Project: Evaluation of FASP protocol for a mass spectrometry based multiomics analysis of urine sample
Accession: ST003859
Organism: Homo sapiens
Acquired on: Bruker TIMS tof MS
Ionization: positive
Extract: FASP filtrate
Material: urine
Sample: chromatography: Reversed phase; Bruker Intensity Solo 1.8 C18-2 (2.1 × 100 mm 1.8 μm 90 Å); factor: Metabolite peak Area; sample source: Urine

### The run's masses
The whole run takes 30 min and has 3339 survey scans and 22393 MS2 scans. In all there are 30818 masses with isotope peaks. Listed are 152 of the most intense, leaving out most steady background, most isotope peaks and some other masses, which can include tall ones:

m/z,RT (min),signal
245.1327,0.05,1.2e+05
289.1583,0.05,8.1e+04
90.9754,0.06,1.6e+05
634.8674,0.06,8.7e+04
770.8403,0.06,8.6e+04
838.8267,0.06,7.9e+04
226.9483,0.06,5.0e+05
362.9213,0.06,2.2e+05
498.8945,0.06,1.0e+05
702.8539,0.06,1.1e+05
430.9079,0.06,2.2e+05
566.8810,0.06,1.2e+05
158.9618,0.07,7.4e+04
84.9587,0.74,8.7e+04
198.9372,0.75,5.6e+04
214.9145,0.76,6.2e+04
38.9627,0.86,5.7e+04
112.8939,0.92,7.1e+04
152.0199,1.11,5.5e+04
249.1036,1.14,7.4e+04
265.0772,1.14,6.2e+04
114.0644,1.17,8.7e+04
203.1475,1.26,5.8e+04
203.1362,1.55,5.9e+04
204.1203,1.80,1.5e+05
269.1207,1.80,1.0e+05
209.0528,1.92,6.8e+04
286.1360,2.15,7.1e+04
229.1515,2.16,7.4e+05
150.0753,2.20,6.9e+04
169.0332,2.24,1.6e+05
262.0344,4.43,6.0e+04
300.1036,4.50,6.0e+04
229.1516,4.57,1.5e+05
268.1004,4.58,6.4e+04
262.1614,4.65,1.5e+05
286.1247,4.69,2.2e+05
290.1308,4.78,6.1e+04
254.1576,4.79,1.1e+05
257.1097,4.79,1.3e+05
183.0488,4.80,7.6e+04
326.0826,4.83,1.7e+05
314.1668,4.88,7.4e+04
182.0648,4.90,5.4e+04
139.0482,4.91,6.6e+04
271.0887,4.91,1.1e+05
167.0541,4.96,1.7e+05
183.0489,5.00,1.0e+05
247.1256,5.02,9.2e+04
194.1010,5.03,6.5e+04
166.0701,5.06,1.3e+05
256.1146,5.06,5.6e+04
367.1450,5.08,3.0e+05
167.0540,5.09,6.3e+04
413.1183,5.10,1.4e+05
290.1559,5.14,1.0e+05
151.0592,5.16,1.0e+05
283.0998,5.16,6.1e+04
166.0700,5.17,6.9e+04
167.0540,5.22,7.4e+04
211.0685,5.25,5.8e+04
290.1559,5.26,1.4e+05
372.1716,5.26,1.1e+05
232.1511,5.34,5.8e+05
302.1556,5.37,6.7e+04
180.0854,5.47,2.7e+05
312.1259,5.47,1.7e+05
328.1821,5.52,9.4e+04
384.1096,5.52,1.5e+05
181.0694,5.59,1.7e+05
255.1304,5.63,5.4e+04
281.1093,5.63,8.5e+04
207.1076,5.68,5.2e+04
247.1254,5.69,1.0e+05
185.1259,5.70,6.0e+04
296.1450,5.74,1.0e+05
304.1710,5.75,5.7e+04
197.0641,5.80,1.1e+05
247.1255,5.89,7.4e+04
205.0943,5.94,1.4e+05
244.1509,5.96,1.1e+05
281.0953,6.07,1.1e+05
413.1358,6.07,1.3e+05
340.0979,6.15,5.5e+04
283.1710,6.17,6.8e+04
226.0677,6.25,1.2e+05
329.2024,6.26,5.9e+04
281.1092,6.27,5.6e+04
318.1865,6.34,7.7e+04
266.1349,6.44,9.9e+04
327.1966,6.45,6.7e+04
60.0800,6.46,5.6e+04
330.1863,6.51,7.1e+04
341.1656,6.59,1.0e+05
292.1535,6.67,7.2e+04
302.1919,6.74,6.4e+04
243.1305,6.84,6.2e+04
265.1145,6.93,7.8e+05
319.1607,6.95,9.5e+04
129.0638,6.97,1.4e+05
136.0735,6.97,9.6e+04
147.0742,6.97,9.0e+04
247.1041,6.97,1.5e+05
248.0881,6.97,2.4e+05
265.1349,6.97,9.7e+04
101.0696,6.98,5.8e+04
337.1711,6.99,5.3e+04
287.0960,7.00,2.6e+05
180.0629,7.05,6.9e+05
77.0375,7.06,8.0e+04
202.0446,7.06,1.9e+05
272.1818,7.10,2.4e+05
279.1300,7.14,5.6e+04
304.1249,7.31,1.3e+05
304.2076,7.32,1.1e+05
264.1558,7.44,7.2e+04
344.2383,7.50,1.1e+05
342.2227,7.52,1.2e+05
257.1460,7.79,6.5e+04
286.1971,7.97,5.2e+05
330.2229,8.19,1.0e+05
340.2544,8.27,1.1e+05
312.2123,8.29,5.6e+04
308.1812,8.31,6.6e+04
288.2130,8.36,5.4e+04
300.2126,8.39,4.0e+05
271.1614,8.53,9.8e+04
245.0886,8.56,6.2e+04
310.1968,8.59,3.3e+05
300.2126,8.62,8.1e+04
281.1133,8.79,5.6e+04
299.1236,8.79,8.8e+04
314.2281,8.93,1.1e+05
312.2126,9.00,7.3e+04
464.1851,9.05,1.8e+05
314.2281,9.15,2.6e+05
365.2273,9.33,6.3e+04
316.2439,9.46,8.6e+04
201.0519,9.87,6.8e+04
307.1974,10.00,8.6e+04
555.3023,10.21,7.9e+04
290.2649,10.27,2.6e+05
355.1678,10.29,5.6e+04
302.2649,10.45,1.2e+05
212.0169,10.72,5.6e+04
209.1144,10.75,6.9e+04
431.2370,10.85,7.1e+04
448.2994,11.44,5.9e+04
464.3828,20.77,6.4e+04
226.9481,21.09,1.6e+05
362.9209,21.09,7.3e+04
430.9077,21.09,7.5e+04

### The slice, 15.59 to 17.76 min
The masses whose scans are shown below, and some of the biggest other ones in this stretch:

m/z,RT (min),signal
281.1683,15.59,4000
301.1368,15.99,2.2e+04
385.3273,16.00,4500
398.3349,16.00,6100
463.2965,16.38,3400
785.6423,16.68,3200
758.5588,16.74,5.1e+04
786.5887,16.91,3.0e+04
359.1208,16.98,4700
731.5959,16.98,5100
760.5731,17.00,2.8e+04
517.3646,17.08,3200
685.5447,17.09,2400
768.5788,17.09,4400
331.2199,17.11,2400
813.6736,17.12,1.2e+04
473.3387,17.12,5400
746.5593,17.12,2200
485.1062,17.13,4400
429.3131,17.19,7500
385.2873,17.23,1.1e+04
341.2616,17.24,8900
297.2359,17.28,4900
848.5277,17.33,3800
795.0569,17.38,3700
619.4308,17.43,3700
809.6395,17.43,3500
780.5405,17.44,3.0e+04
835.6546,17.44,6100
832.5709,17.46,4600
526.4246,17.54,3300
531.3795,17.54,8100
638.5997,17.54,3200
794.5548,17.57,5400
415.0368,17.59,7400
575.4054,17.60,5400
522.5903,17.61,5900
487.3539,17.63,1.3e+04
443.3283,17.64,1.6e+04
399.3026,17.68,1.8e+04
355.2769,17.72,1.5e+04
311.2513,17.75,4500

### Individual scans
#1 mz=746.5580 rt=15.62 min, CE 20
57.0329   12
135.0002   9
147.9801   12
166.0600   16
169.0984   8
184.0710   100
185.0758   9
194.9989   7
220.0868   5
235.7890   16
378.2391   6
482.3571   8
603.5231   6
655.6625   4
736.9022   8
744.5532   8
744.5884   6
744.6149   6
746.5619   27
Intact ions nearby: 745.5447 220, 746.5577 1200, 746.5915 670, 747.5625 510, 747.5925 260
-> Tentative composition C41H81NO8P+.
Peaks:
- 746.5619: C41H81NO8P+ precursor
- 482.3571: C24H53NO6P+
- 184.0710: C5H15NO4P+
- 166.0600: C5H13NO3P+
- 147.9801: C3H3NO4P+
- 57.0329: C3H5O+

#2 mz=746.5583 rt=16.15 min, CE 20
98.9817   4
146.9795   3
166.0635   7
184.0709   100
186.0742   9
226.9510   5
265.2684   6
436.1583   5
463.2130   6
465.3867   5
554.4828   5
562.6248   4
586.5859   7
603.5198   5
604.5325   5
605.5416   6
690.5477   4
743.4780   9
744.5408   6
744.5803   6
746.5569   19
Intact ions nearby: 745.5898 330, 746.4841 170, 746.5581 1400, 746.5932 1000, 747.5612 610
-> Tentative composition C41H81NO8P+. The spectrum may be mixed.
Peaks:
- 746.5569: C41H81NO8P+ precursor
- 690.5477: C38H77NO7P+ loss of C3H4O
- 586.5859: C40H76NO+ loss of CH5O7P
- 184.0709: C5H15NO4P+

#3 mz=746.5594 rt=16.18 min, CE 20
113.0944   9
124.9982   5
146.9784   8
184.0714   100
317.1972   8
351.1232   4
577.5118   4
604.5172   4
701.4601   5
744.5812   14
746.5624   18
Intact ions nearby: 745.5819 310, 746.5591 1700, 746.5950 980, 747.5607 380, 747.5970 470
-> Tentative composition C41H81NO8P+.
Peaks:
- 746.5624: C41H81NO8P+ precursor
- 184.0714: C5H15NO4P+
- 124.9982: C2H6O4P+
- 113.0944: C7H13O+

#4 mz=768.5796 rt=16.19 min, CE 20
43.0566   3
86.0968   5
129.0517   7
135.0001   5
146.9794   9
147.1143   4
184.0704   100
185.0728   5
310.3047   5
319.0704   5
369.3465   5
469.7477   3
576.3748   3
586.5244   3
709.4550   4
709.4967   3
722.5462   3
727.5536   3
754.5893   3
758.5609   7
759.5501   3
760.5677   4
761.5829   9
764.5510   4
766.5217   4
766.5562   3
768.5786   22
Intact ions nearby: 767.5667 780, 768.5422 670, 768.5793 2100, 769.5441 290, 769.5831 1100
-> Likely formula C44H82NO7P ([M+H]+, ion C44H83NO7P+).
Peaks:
- 768.5786: C44H83NO7P+ precursor
- 369.3465: C27H45+
- 184.0704: C5H15NO4P+
- 86.0968: C5H12N+

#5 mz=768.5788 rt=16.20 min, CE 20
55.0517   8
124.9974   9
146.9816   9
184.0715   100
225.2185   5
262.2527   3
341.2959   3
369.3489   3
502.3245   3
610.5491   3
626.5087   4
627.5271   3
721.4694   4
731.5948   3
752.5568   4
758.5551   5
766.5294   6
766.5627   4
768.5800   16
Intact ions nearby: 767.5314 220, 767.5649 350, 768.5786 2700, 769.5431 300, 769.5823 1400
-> Likely formula C44H82NO7P ([M+H]+, ion C44H83NO7P+). A better scan would help confirm this.
Peaks:
- 768.5800: C44H83NO7P+ precursor
- 225.2185: C15H29O+
- 184.0715: C5H15NO4P+
- 146.9816: C4H4O4P+
- 124.9974: C2H6O4P+

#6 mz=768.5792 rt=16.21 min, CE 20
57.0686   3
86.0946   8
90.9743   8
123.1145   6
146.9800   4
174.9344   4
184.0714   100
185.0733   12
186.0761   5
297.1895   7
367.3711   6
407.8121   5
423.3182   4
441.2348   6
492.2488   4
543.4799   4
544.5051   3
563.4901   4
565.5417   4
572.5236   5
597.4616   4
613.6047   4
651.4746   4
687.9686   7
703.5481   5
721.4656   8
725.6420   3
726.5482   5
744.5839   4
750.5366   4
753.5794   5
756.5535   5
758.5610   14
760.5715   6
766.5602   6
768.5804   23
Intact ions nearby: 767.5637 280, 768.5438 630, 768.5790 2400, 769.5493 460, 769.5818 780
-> Likely formula C44H82NO7P ([M+H]+, ion C44H83NO7P+).
Peaks:
- 768.5804: C44H83NO7P+ precursor
- 651.4746: C38H68O6P+ loss of C6H15NO
- 597.4616: C35H66O5P+ loss of C9H17NO2
- 543.4799: C36H63O3+
- 441.2348: C23H38O6P+
- 423.3182: C22H48O5P+
- 184.0714: C5H15NO4P+
- 123.1145: C9H15+
- 86.0946: C5H12N+

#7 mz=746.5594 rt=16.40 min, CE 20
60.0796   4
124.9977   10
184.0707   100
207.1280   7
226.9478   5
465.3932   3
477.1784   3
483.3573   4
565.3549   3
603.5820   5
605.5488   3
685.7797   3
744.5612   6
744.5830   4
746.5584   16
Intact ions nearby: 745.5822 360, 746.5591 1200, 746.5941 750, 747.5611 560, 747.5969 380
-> Likely formula C41H80NO8P ([M+H]+, ion C41H81NO8P+). Likely class: Glycerophospholipids.
Peaks:
- 746.5584: C41H81NO8P+ precursor
- 483.3573: C28H52O4P+
- 184.0707: C5H15NO4P+
- 124.9977: C2H6O4P+

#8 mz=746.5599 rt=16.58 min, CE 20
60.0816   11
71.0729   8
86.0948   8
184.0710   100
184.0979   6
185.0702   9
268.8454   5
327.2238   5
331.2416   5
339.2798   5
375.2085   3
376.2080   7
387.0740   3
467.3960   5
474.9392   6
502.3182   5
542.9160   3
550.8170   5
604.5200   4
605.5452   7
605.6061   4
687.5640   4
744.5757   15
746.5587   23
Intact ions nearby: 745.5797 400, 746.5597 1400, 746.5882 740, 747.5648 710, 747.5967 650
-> Tentative composition C41H81NO8P+.
Peaks:
- 746.5587: C41H81NO8P+ precursor
- 605.5452: C39H73O4+ loss of C2H8NO4P
- 184.0979: C9H14NO3+
- 184.0710: C5H15NO4P+
- 86.0948: C5H12N+
- 60.0816: C3H10N+

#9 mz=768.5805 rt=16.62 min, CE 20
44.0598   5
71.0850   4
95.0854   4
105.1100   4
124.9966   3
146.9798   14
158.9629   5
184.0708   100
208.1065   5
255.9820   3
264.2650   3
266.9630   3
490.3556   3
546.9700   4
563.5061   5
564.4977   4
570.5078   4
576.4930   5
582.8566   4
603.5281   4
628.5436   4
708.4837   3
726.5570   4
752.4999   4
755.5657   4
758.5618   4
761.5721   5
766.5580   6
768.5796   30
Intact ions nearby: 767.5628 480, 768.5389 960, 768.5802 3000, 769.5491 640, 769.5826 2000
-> Tentative composition C44H83NO7P+.
Peaks:
- 768.5796: C44H83NO7P+ precursor
- 563.5061: C36H67O4+
- 208.1065: C8H19NO3P+
- 184.0708: C5H15NO4P+
- 95.0854: C7H11+
- 71.0850: C5H11+

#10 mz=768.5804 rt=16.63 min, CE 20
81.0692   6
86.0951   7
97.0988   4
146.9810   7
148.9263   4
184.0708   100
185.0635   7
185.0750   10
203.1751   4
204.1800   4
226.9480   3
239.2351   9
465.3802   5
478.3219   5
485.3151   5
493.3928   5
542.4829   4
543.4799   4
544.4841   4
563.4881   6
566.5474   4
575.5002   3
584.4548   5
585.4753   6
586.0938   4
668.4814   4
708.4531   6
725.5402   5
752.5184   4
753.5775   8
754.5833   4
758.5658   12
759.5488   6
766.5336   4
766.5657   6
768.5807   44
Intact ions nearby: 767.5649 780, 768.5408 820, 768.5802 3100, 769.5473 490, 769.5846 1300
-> Tentative composition C44H83NO7P+.
Peaks:
- 768.5807: C44H83NO7P+ precursor
- 725.5402: C42H78O7P+ loss of C2H5N
- 544.4841: C32H67NO3P+
- 543.4799: C36H63O3+
- 478.3219: C24H49NO6P+
- 239.2351: C16H31O+
- 184.0708: C5H15NO4P+
- 97.0988: C7H13+
- 86.0951: C5H12N+
- 81.0692: C6H9+

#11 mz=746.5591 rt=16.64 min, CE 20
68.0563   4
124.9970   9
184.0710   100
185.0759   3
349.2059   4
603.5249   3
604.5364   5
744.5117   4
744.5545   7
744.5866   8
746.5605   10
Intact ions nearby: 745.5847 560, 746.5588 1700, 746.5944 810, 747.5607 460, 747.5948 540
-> Likely formula C41H80NO8P ([M+H]+, ion C41H81NO8P+).
Peaks:
- 746.5605: C41H81NO8P+ precursor
- 604.5364: C35H75NO4P+ loss of C6H6O4
- 184.0710: C5H15NO4P+

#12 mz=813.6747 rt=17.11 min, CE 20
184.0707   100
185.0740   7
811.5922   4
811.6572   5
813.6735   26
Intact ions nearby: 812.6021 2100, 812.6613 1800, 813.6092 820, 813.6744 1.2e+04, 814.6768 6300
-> Fragments are those of a sphingomyelin. Mass fits SM 42:2;O2, C47H93N2O6P, as [M+H]+.
Peaks:
- 813.6735: C47H94N2O6P+ precursor
- 184.0707: C5H15NO4P+

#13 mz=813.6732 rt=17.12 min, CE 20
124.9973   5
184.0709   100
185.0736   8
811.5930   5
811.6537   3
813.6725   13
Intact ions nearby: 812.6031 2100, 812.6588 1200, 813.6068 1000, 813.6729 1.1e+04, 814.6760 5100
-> [M+H]+ of SM 42:2;O2, C47H93N2O6P.
Peaks:
- 813.6725: C47H94N2O6P+ precursor
- 184.0709: C5H15NO4P+
- 124.9973: C4HN2O3+

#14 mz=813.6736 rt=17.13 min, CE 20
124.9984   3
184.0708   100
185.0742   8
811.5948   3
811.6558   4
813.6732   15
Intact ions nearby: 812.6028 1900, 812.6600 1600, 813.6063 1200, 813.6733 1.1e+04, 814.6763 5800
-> [M+H]+ of SM 42:2;O2, C47H93N2O6P.
Peaks:
- 813.6732: C47H94N2O6P+ precursor
- 184.0708: C5H15NO4P+

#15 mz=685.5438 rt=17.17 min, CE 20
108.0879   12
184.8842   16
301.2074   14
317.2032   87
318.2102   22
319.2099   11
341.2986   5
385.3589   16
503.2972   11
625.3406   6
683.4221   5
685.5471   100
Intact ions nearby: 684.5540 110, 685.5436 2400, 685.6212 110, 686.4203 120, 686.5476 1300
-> Tentative composition C45H74NaO3+. A better scan would help confirm this. Some main peaks are unassigned, so the spectrum may be mixed.

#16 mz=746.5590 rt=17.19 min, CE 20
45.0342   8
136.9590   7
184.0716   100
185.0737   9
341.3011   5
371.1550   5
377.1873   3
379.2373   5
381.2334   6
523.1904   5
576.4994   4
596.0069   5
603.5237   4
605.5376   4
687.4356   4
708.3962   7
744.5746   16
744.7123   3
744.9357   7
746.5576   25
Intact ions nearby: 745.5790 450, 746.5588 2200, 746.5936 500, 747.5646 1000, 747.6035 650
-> Tentative composition C41H81NO8P+.
Peaks:
- 746.5576: C41H81NO8P+ precursor
- 576.4994: C36H66NO4+
- 341.3011: C21H41O3+
- 184.0716: C5H15NO4P+
- 45.0342: C2H5O+

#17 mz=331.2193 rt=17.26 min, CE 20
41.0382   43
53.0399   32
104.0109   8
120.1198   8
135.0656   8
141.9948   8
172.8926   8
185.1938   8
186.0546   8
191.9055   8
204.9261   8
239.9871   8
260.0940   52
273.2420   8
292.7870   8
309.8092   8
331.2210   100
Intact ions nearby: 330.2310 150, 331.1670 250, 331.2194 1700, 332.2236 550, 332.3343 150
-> By mass alone: 53.0399 C4H5+, 41.0382 C3H5+. Formula: undetermined. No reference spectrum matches.

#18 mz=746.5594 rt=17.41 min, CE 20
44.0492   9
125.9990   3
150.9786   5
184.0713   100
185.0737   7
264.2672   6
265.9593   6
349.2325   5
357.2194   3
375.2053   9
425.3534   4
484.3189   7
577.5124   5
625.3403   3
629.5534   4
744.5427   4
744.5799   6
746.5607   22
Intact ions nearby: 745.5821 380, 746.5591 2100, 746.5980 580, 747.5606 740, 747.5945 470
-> Tentative composition C41H81NO8P+.
Peaks:
- 746.5607: C41H81NO8P+ precursor
- 349.2325: C21H33O4+
- 264.2672: C18H34N+
- 184.0713: C5H15NO4P+
- 150.9786: C3H4O5P+
- 44.0492: C2H6N+

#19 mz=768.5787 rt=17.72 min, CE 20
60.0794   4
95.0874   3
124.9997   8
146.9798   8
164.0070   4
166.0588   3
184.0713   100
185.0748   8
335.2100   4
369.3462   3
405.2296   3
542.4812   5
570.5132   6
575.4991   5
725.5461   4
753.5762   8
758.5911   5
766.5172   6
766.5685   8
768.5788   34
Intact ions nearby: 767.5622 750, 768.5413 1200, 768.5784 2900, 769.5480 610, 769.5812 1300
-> A weak lead: PC O-36:4, C44H82NO7P, [M+H]+.
Peaks:
- 768.5788: C44H83NO7P+ precursor
- 725.5461: C42H78O7P+ loss of C2H5N
- 575.4991: C37H67O4+ loss of C7H16NO3P
- 184.0713: C5H15NO4P+
- 124.9997: C2H6O4P+

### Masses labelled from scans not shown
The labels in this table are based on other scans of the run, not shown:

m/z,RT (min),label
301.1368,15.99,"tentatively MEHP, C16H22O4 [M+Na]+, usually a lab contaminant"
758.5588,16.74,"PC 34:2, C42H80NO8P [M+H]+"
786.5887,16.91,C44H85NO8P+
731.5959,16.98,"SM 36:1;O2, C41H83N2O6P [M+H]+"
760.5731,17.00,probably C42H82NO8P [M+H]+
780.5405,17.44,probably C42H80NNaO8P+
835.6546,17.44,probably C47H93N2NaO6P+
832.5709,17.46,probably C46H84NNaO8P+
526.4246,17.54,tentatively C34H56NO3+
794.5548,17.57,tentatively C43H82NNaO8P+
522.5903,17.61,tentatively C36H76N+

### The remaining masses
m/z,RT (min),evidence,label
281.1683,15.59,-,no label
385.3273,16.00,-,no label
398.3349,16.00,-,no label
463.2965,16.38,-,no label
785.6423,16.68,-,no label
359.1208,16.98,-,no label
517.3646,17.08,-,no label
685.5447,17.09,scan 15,tentatively C45H74NaO3+ (the spectrum may be mixed)
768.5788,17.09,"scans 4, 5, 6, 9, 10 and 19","tentatively PC O-36:4, C44H82NO7P [M+H]+"
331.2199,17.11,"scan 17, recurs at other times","no label (perhaps background, or a peak's tail)"
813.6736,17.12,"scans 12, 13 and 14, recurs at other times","SM 42:2;O2, C47H93N2O6P [M+H]+ (perhaps background, or a peak's tail)"
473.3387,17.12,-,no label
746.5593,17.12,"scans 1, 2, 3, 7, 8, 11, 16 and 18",probably C41H80NO8P [M+H]+
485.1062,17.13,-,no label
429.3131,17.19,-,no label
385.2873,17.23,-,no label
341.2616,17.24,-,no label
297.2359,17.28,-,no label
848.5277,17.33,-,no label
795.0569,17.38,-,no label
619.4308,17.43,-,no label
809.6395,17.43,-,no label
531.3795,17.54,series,"likely a PEG-type polymer or detergent, in a series with steps of C2H4O"
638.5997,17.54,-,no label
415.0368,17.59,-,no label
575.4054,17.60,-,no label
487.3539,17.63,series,"likely a PEG-type polymer or detergent, in a series with steps of C2H4O"
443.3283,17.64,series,"likely a PEG-type polymer or detergent, in a series with steps of C2H4O"
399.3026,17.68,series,"likely a PEG-type polymer or detergent, in a series with steps of C2H4O"
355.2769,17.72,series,"likely a PEG-type polymer or detergent, in a series with steps of C2H4O"
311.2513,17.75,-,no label